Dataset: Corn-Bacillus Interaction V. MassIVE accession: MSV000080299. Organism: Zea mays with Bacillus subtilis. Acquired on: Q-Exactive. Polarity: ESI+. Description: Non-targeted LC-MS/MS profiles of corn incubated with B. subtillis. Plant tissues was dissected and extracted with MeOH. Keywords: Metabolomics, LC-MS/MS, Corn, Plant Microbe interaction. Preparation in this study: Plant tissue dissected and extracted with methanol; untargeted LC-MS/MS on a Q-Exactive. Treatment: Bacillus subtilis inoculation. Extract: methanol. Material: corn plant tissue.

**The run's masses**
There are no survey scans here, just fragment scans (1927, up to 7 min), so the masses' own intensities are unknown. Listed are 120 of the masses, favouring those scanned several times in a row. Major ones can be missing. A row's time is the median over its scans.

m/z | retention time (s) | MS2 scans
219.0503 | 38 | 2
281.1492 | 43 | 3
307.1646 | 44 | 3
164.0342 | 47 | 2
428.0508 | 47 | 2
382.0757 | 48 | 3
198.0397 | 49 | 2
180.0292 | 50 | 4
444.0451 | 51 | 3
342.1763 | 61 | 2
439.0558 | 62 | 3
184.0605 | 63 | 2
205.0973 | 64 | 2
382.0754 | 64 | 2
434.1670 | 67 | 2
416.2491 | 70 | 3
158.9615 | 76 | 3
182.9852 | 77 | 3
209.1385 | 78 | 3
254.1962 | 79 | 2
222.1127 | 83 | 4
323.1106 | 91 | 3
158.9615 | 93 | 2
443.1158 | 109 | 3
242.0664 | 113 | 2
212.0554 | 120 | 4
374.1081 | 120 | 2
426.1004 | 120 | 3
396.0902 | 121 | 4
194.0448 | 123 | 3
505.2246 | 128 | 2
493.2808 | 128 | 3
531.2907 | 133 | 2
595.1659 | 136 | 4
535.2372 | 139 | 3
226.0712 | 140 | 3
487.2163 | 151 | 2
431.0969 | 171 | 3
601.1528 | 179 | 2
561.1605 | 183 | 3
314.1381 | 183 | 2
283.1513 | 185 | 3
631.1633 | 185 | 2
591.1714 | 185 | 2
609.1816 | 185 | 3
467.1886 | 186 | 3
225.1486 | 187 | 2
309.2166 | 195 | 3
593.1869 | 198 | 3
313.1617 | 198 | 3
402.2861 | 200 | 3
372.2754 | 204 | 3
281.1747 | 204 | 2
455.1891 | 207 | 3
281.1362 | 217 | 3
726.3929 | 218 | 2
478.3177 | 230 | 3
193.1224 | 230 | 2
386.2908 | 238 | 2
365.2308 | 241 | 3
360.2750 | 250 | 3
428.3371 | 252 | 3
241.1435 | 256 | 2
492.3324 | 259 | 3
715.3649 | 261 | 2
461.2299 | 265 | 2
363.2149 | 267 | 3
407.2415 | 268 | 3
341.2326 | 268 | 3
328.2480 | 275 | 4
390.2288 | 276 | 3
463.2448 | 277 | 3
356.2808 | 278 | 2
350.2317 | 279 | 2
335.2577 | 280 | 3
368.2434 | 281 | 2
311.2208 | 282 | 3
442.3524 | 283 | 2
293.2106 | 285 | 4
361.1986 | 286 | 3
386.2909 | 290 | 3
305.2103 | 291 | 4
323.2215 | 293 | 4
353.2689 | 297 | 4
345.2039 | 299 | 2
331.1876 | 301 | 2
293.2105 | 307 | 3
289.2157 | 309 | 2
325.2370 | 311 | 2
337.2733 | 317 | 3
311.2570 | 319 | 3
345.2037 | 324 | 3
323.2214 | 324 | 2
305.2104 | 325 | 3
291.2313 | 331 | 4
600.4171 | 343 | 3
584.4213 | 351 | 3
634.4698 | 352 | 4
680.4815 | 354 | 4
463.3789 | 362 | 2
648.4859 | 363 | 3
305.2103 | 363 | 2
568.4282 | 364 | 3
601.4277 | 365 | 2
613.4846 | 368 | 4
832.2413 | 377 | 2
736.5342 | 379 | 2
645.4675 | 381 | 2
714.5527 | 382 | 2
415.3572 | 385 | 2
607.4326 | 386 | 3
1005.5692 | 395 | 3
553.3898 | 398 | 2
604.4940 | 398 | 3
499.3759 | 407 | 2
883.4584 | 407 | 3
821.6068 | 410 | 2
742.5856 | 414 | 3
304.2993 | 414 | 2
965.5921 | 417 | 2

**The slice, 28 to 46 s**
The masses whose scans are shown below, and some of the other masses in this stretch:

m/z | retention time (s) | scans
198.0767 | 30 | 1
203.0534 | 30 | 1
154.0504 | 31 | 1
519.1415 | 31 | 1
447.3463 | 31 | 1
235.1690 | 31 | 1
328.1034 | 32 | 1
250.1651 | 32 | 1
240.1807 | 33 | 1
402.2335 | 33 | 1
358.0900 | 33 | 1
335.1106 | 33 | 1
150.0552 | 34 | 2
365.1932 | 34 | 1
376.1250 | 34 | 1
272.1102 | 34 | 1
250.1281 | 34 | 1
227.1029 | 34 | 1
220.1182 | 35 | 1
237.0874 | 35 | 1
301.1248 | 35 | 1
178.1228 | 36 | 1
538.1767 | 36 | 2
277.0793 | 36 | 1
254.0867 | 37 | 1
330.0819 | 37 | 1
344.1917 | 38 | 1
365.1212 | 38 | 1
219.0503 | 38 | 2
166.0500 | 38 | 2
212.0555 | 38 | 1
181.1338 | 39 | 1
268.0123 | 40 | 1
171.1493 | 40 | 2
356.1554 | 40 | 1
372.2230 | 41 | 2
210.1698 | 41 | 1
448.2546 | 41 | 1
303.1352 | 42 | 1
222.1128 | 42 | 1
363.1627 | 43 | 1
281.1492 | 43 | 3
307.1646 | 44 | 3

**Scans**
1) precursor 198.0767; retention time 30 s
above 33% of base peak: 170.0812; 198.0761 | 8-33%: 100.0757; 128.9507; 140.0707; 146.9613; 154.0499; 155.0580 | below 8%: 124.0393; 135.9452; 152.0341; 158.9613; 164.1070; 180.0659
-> Precursor loses H2O to 180.0659, CO to 170.0812, C2H6O to 152.0341. No confident formula. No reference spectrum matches.

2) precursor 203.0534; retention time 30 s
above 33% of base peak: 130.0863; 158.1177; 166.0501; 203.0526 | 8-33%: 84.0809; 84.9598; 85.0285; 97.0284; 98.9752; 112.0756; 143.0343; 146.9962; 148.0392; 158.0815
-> Small ions: 85.0285 C4H5O2+. No confident formula. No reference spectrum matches.

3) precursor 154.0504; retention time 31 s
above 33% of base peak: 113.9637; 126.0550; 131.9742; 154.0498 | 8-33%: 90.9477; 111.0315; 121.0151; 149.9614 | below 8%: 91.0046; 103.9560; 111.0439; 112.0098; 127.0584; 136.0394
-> Ion formula C7H8NO3+; adduct and structure open. A better scan would help confirm this. Some main peaks are unassigned, so the spectrum may be mixed.

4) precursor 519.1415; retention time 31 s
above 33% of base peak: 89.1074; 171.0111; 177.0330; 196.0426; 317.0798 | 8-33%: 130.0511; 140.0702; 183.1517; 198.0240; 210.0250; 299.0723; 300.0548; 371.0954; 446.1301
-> Ion C19H27N4O11S+, likely [M+H]+ of C19H26N4O11S; structure open.
Peaks: m/z 317.0798 C12H17N2O6S+; m/z 210.0250 C5H8NO8+; m/z 198.0240 C4H8NO8+; m/z 196.0426 C9H10NO2S+; m/z 171.0111 C7H7O3S+; m/z 140.0702 C7H10NO2+; m/z 89.1074 C4H13N2+

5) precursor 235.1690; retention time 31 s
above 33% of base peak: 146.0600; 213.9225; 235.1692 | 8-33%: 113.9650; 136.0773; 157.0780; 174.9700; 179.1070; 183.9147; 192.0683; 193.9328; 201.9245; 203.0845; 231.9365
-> Tentative composition C15H23O2+. Some main peaks are unassigned, so the spectrum may be mixed.

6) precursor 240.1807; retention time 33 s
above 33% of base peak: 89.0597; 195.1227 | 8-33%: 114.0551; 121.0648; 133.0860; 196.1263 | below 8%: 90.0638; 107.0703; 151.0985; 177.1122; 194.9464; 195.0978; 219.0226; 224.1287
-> Likely 3,6,9,12-Tetraoxatetradecan-1-ol, CCOCCOCCOCCOCCO (C10H22O5, [M+NH4]+). Likely class: Organooxygen compounds.
Peaks: m/z 195.1227 C8H19O5+; m/z 177.1122 C8H17O4+; m/z 121.0648 C8H9O+; m/z 107.0703 C4H11O3+ from *OCCOCCO; m/z 89.0597 C4H9O2+
Ranked candidates for C10H22O5 [M+NH4]+: 3,6,9,12-Tetraoxatetradecan-1-ol, CCOCCOCCOCCOCCO (0.71); not listed (0.29)

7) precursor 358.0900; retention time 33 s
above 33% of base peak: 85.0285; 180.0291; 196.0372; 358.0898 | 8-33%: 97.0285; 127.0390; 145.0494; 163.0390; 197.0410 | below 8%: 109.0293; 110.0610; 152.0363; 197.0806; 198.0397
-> Precursor loses C6H10O5 to 196.0372. Small ions: 85.0285 C4H5O2+. Candidate ion formulas, none certain: C16H17NNaO7+ 0.31. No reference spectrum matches.

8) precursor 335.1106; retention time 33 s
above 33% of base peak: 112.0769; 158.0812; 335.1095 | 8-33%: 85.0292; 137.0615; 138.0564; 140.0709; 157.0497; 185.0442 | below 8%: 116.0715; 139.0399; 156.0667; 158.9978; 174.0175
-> Small ions: 140.0709 C7H10NO2+, 139.0399 C7H7O3+, 85.0292 C4H5O2+. No confident formula. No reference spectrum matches.

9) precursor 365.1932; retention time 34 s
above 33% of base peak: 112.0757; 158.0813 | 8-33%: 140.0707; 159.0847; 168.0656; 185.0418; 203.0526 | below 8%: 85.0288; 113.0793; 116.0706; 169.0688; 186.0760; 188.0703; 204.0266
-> Tentative composition C15H29N2O8+. A better scan would help confirm this.
Peaks: m/z 186.0760 C8H12NO4+; m/z 168.0656 C8H10NO3+; m/z 158.0813 C7H12NO3+; m/z 140.0707 C7H10NO2+; m/z 116.0706 C5H10NO2+; m/z 112.0757 C6H10NO+

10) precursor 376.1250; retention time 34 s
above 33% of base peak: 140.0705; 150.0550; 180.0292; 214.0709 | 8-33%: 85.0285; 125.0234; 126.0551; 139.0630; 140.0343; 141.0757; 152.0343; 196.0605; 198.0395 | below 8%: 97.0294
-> Tentative composition C15H22NO10+.
Peaks: m/z 214.0709 C9H12NO5+; m/z 198.0395 C8H8NO5+; m/z 196.0605 C9H10NO4+; m/z 180.0292 C8H6NO4+; m/z 152.0343 C7H6NO3+; m/z 150.0550 C8H8NO2+; m/z 140.0705 C7H10NO2+; m/z 140.0343 C6H6NO3+; m/z 139.0630 C7H9NO2+•; m/z 126.0551 C6H8NO2+; m/z 125.0234 C6H5O3+; m/z 85.0285 C4H5O2+

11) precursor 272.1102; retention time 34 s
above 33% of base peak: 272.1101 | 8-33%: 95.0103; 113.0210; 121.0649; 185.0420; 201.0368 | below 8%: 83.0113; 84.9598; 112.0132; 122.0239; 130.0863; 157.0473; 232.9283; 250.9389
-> Tentative composition C10H19NNaO6+. This ion alone may not settle the call.
Peaks: m/z 272.1101 C10H19NNaO6+ (precursor); m/z 201.0368 C6H10NaO6+; m/z 185.0420 C6H10NaO5+; m/z 157.0473 C5H10NaO4+; m/z 130.0863 C6H12NO2+; m/z 122.0239 C6H4NO2+; m/z 121.0649 C8H9O+; m/z 113.0210 C3H6NaO3+; m/z 95.0103 C3H4NaO2+; m/z 83.0113 C2H4NaO2+

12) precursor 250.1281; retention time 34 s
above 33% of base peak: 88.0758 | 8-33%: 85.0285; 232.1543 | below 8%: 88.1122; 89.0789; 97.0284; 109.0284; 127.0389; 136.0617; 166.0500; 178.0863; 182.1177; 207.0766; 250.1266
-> Precursor loses C6H10O5 to 88.0758. Candidate ion formulas, none certain: C10H20NO6+ 0.78. If right, neutral C10H19NO6, [M+H]+. Assuming C10H20NO6+: assigned product ions: 178.0863 C10H12NO2+, 166.0500 C8H8NO3+, 88.0758 C4H10NO+, 85.0285 C4H5O2+. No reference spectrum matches.

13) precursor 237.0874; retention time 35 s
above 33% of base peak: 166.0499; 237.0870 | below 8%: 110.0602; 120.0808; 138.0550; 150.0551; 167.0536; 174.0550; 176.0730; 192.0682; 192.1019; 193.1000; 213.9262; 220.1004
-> Likely calcium adduct ion: CaC5H17N4O4+.

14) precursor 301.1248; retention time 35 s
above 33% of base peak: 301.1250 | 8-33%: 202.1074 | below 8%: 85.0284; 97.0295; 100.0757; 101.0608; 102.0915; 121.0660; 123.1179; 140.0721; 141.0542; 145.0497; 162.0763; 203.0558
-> Small ions: 85.0284 C4H5O2+. No confident formula. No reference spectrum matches.

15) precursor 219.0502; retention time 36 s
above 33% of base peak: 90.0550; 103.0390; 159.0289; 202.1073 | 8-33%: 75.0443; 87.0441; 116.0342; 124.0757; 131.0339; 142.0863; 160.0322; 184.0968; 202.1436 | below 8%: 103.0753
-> Tentative composition C8H11O7+. A better scan would help confirm this. Some main peaks are unassigned, so the spectrum may be mixed.

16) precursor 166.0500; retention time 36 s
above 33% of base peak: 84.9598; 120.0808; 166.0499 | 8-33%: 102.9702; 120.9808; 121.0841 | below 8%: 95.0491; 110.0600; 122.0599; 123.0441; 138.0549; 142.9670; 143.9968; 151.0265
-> Tentative composition C8H8NO3+. May be an in-source fragment. Some main peaks are unassigned, so the spectrum may be mixed.

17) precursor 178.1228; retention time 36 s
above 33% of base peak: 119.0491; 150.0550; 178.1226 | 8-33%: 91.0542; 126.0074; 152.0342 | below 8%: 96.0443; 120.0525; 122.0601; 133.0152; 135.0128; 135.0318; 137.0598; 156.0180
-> Tentative composition C11H16NO+.

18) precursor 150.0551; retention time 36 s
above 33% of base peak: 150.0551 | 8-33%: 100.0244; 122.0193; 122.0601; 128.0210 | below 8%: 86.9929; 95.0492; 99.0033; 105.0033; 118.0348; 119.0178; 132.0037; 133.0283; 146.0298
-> Ion C8H8NO2+, likely [M+H]+ of C8H7NO2; structure open.

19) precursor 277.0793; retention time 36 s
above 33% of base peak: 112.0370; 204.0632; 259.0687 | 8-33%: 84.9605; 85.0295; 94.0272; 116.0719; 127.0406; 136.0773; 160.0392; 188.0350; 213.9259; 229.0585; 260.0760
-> Precursor loses H2O to 259.0687. Candidate ion formulas, none certain: C11H14N2NaO5+ 0.12. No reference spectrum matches.

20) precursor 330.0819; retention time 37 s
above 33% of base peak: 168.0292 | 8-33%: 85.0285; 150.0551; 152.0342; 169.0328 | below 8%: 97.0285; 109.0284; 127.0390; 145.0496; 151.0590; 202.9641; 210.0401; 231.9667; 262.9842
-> Ion C13H16NO9+, likely [M+H]+ of C13H15NO9; structure open.
Peaks: m/z 168.0292 C7H6NO4+; m/z 152.0342 C7H6NO3+; m/z 150.0551 C8H8NO2+; m/z 127.0390 C6H7O3+; m/z 97.0285 C5H5O2+; m/z 85.0285 C4H5O2+

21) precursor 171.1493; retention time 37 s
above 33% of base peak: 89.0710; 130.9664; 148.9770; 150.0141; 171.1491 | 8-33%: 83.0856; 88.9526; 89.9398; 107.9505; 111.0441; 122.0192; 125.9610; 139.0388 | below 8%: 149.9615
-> Tentative composition C9H19N2O+. Some main peaks are unassigned, so the spectrum may be mixed.

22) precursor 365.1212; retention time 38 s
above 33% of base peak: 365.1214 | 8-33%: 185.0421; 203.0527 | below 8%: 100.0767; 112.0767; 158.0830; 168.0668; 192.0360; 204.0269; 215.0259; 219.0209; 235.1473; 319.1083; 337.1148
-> Tentative composition C16H22NaO8+. A better scan would help confirm this.
Peaks: m/z 365.1214 C16H22NaO8+ (precursor); m/z 204.0269 C7H8O7+•; m/z 203.0527 C6H12NaO6+; m/z 185.0421 C6H10NaO5+

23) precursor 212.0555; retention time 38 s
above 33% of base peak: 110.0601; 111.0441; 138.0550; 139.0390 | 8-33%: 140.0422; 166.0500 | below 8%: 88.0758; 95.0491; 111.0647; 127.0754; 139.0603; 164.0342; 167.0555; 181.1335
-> Likely DIMBOA, COc1ccc2c(c1)OC(O)C(=O)N2O (C9H9NO5, [M+H]+).
Peaks: m/z 166.0500 C8H8NO3+; m/z 164.0342 C8H6NO3+; m/z 139.0390 C7H7O3+; m/z 138.0550 C7H8NO2+; m/z 111.0441 C6H7O2+; m/z 110.0601 C6H8NO+
Ranked candidates for C9H9NO5 [M+H]+: DIMBOA, COc1ccc2c(c1)OC(O)C(=O)N2O (0.73); 2,5-dihydroxy-7-methoxy-4H-1,4-benzoxazin-3-one, COc1cc(O)c2c(c1)OC(O)C(=O)N2 (0.03); not listed (0.24)

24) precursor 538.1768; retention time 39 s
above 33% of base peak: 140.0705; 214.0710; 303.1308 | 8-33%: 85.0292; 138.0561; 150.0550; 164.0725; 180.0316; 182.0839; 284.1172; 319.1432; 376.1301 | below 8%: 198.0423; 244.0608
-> Ion C21H32NO15+, likely [M+H]+ of C21H31NO15; structure open. A better scan would help confirm this.
Peaks: m/z 319.1432 C17H21NO5+•; m/z 303.1308 C13H21NO7+•; m/z 244.0608 C13H10NO4+; m/z 214.0710 C9H12NO5+; m/z 150.0550 C8H8NO2+; m/z 140.0705 C7H10NO2+; m/z 85.0292 C4H5O2+

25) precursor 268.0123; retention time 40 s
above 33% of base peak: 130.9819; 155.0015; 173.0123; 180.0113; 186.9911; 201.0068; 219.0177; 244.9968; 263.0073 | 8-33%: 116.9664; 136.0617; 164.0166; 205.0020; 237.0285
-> No confident formula. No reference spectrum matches.

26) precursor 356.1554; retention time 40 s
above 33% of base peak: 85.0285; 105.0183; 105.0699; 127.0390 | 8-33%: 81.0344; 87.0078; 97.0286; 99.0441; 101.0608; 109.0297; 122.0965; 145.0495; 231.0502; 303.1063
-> Ion formula C13H26NO10+; adduct and structure open.
Peaks: m/z 303.1063 C13H19O8+; m/z 145.0495 C6H9O4+; m/z 127.0390 C6H7O3+; m/z 105.0699 C8H9+; m/z 105.0183 C3H5O4+; m/z 99.0441 C5H7O2+; m/z 97.0286 C5H5O2+; m/z 87.0078 C3H3O3+; m/z 85.0285 C4H5O2+; m/z 81.0344 C5H5O+

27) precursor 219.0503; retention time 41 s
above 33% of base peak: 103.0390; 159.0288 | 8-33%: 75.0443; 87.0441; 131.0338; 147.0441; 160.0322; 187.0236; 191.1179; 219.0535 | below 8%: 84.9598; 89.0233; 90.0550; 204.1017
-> Ion C8H11O7+, likely [M+H]+ of C8H10O7; structure open.
Peaks: m/z 187.0236 C7H7O6+; m/z 159.0288 C6H7O5+; m/z 131.0338 C5H7O4+; m/z 103.0390 C4H7O3+; m/z 89.0233 C3H5O3+; m/z 87.0441 C4H7O2+; m/z 75.0443 C3H7O2+

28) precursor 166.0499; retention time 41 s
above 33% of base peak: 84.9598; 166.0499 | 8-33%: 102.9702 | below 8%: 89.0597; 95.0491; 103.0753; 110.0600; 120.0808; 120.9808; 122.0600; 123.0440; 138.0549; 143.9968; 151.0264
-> Tentative composition C8H8NO3+. May be an in-source fragment.

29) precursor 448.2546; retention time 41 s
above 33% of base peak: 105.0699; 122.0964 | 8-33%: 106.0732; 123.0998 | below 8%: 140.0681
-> Small ions: 122.0964 C8H12N+, 105.0699 C8H9+. No confident formula. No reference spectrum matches.

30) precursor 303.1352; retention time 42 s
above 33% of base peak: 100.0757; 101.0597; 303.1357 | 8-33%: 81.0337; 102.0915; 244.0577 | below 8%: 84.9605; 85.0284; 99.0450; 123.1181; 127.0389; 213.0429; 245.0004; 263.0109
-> Tentative composition C13H23N2O4S+.
Peaks: m/z 303.1357 C13H23N2O4S+ (precursor); m/z 127.0389 C6H7O3+; m/z 102.0915 C5H12NO+; m/z 101.0597 C5H9O2+; m/z 100.0757 C5H10NO+; m/z 99.0450 C5H7O2+; m/z 85.0284 C4H5O2+; m/z 81.0337 C5H5O+

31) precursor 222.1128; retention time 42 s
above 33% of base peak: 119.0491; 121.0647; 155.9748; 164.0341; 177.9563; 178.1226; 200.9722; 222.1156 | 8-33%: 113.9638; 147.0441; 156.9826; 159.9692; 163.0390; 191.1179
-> Precursor loses CO2 to 178.1226, C3H9N to 163.0390. No confident formula. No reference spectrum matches.

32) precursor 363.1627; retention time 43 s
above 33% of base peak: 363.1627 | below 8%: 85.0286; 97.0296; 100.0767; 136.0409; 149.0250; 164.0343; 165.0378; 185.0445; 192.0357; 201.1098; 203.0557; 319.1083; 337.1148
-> Precursor loses C6H10O5 to 201.1098. Small ions: 85.0286 C4H5O2+. No confident formula. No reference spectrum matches.

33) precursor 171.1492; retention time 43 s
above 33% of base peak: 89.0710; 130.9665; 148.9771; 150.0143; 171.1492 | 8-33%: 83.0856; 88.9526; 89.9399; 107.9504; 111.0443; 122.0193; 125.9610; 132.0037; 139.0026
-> Tentative composition C9H19N2O+. The call may need more than this one scan. Some main peaks are unassigned, so the spectrum may be mixed.

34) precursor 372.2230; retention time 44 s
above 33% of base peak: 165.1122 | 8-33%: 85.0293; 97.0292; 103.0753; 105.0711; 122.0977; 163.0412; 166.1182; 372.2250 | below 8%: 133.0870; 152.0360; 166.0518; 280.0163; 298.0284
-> Small ions: 97.0292 C5H5O2+, 85.0293 C4H5O2+. No confident formula. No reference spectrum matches.

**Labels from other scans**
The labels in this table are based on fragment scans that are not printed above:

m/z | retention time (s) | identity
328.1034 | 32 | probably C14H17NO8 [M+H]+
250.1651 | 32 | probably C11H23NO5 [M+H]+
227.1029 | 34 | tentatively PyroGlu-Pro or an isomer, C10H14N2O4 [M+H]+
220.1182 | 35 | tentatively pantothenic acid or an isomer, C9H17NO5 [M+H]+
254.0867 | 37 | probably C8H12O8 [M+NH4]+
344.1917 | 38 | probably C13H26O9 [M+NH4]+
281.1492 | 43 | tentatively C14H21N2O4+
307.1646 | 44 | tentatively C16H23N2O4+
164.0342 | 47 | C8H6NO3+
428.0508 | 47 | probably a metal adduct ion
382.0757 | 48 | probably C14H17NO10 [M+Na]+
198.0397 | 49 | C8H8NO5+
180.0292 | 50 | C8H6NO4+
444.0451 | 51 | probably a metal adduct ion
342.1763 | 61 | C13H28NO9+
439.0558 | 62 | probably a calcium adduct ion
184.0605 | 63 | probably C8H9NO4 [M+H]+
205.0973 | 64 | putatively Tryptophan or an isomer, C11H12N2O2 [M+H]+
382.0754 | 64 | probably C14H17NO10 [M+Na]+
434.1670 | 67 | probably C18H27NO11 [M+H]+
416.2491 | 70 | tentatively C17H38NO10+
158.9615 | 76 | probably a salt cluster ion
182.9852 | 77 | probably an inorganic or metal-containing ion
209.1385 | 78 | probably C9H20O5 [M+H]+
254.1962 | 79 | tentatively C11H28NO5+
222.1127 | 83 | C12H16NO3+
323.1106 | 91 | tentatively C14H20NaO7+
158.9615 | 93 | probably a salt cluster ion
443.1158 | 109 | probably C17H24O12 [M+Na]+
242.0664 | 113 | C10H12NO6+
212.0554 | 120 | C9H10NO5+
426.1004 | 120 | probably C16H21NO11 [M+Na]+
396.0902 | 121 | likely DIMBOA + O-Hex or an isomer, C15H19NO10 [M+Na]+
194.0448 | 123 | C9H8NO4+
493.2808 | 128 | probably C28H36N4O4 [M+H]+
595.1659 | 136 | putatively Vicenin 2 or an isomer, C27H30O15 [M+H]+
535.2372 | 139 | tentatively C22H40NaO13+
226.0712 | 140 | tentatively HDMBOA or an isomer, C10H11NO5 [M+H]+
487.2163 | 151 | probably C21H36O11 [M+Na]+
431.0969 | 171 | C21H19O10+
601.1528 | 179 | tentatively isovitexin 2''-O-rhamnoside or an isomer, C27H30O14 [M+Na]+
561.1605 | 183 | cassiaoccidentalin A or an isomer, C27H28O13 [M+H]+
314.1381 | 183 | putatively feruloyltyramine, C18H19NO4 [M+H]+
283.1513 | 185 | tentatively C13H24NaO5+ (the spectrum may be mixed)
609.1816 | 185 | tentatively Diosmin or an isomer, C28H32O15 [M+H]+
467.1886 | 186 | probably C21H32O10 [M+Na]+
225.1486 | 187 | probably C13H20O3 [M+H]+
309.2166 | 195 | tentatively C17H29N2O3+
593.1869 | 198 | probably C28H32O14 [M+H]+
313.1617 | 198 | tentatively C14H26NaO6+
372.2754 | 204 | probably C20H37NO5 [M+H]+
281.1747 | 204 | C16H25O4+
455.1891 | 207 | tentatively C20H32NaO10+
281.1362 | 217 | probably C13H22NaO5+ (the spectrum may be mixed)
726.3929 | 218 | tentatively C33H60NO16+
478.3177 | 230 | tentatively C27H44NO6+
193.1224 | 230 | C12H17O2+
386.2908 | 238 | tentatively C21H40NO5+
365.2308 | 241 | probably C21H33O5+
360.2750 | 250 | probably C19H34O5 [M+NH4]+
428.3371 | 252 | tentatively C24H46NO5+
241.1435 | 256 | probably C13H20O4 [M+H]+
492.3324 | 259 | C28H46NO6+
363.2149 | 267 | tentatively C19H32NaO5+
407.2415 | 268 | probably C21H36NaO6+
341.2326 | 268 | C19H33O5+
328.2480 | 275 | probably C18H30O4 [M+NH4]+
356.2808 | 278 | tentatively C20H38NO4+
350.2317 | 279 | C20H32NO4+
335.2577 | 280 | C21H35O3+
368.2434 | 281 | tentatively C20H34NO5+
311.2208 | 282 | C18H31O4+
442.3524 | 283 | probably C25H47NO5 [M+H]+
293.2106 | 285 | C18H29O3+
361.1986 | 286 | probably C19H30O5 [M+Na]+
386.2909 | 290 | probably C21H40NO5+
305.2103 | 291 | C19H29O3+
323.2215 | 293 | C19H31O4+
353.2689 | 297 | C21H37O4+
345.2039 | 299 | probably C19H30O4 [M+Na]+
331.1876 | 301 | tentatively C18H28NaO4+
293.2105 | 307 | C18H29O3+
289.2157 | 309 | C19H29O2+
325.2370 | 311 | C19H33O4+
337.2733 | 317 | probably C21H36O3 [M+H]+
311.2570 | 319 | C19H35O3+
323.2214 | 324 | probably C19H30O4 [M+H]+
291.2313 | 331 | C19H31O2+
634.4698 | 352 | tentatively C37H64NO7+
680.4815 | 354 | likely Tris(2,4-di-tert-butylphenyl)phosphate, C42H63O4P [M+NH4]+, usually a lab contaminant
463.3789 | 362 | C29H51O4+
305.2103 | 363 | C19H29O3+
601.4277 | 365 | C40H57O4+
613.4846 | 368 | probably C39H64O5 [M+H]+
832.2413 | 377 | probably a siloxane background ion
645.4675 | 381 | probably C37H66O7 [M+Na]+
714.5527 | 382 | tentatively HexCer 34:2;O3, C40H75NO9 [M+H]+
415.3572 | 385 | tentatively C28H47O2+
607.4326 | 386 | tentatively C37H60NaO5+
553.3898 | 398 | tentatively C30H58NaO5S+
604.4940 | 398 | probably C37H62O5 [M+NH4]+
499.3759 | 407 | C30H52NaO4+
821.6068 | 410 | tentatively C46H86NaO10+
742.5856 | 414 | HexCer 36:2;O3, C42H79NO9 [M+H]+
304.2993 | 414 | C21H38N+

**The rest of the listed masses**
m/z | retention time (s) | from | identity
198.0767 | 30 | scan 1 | unknown
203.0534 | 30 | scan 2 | unknown
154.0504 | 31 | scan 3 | probably C7H8NO3+ (the spectrum may be mixed)
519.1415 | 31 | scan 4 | probably C19H26N4O11S [M+H]+
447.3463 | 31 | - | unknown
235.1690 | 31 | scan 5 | tentatively C15H23O2+ (the spectrum may be mixed)
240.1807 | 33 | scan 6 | likely 3,6,9,12-Tetraoxatetradecan-1-ol, C10H22O5 [M+NH4]+, usually a lab contaminant
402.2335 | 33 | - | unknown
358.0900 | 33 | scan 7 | unknown
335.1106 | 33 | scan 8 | unknown
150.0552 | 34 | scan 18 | probably C8H7NO2 [M+H]+
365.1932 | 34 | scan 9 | tentatively C15H29N2O8+
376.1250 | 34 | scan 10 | tentatively C15H22NO10+
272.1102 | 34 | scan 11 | tentatively C10H19NNaO6+
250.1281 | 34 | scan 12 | unknown
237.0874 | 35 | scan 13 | probably a calcium adduct ion
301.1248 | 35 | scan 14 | unknown
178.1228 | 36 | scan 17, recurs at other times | tentatively C11H16NO+ (perhaps background, or a peak's tail)
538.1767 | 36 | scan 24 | probably C21H31NO15 [M+H]+
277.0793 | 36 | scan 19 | unknown
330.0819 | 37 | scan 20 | probably C13H15NO9 [M+H]+
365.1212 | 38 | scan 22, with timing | tentatively C16H22NaO8+, though it may just be [M+K]+ of the molecule that gives 344.1917 (C13H26O9)
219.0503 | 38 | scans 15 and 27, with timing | probably [M+H-H2O]+ of the molecule that gives 254.0867 (C8H12O8)
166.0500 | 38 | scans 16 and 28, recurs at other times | tentatively C8H8NO3+ (the spectrum may be mixed) (perhaps background, or a peak's tail)
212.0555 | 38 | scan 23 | likely DIMBOA, C9H9NO5 [M+H]+
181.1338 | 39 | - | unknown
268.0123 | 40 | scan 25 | unknown
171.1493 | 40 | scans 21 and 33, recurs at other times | tentatively C9H19N2O+ (the spectrum may be mixed) (perhaps background, or a peak's tail)
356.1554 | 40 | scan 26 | C13H26NO10+
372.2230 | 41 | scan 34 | unknown
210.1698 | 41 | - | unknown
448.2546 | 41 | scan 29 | unknown
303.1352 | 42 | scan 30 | tentatively C13H23N2O4S+
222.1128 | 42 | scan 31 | unknown
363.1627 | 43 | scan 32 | unknown
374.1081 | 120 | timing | probably [M+H]+ of the molecule that gives 396.0902 (likely DIMBOA + O-Hex or an isomer)
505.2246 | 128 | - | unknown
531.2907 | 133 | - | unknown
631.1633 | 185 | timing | probably [M+Na]+ of the molecule that gives 609.1816 (tentatively Diosmin or an isomer)
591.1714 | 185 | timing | probably [M+H-H2O]+ of the molecule that gives 609.1816 (tentatively Diosmin or an isomer)
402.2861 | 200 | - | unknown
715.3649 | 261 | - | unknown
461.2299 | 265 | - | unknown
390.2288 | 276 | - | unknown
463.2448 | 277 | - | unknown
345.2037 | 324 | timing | probably [M+Na]+ of the molecule that gives 323.2214 (C19H30O4)
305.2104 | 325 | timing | probably [M+H-H2O]+ of the molecule that gives 323.2214 (C19H30O4)
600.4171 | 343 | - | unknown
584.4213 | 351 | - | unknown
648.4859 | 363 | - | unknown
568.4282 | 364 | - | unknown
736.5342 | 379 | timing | probably [M+Na]+ of the molecule that gives 714.5527 (tentatively HexCer 34:2;O3)
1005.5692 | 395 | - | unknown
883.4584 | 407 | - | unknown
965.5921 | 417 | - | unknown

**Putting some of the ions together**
- At 37 s, 2 masses probably come from one molecule, C8H12O8: 254.0867 [M+NH4]+ and 219.0503 [M+H-H2O]+.
- At 121 s, 2 masses probably come from one molecule, likely DIMBOA + O-Hex or an isomer (C15H19NO10): 396.0902 [M+Na]+ and 374.1081 [M+H]+.
- At 185 s, 3 masses probably come from one molecule, tentatively Diosmin or an isomer (C28H32O15): 609.1816 [M+H]+, 631.1633 [M+Na]+ and 591.1714 [M+H-H2O]+.
- At 324 s, 3 masses probably come from one molecule, C19H30O4: 323.2214 [M+H]+, 345.2037 [M+Na]+ and 305.2104 [M+H-H2O]+.
- At 382 s, 2 masses probably come from one molecule, tentatively HexCer 34:2;O3 (C40H75NO9): 714.5527 [M+H]+ and 736.5342 [M+Na]+.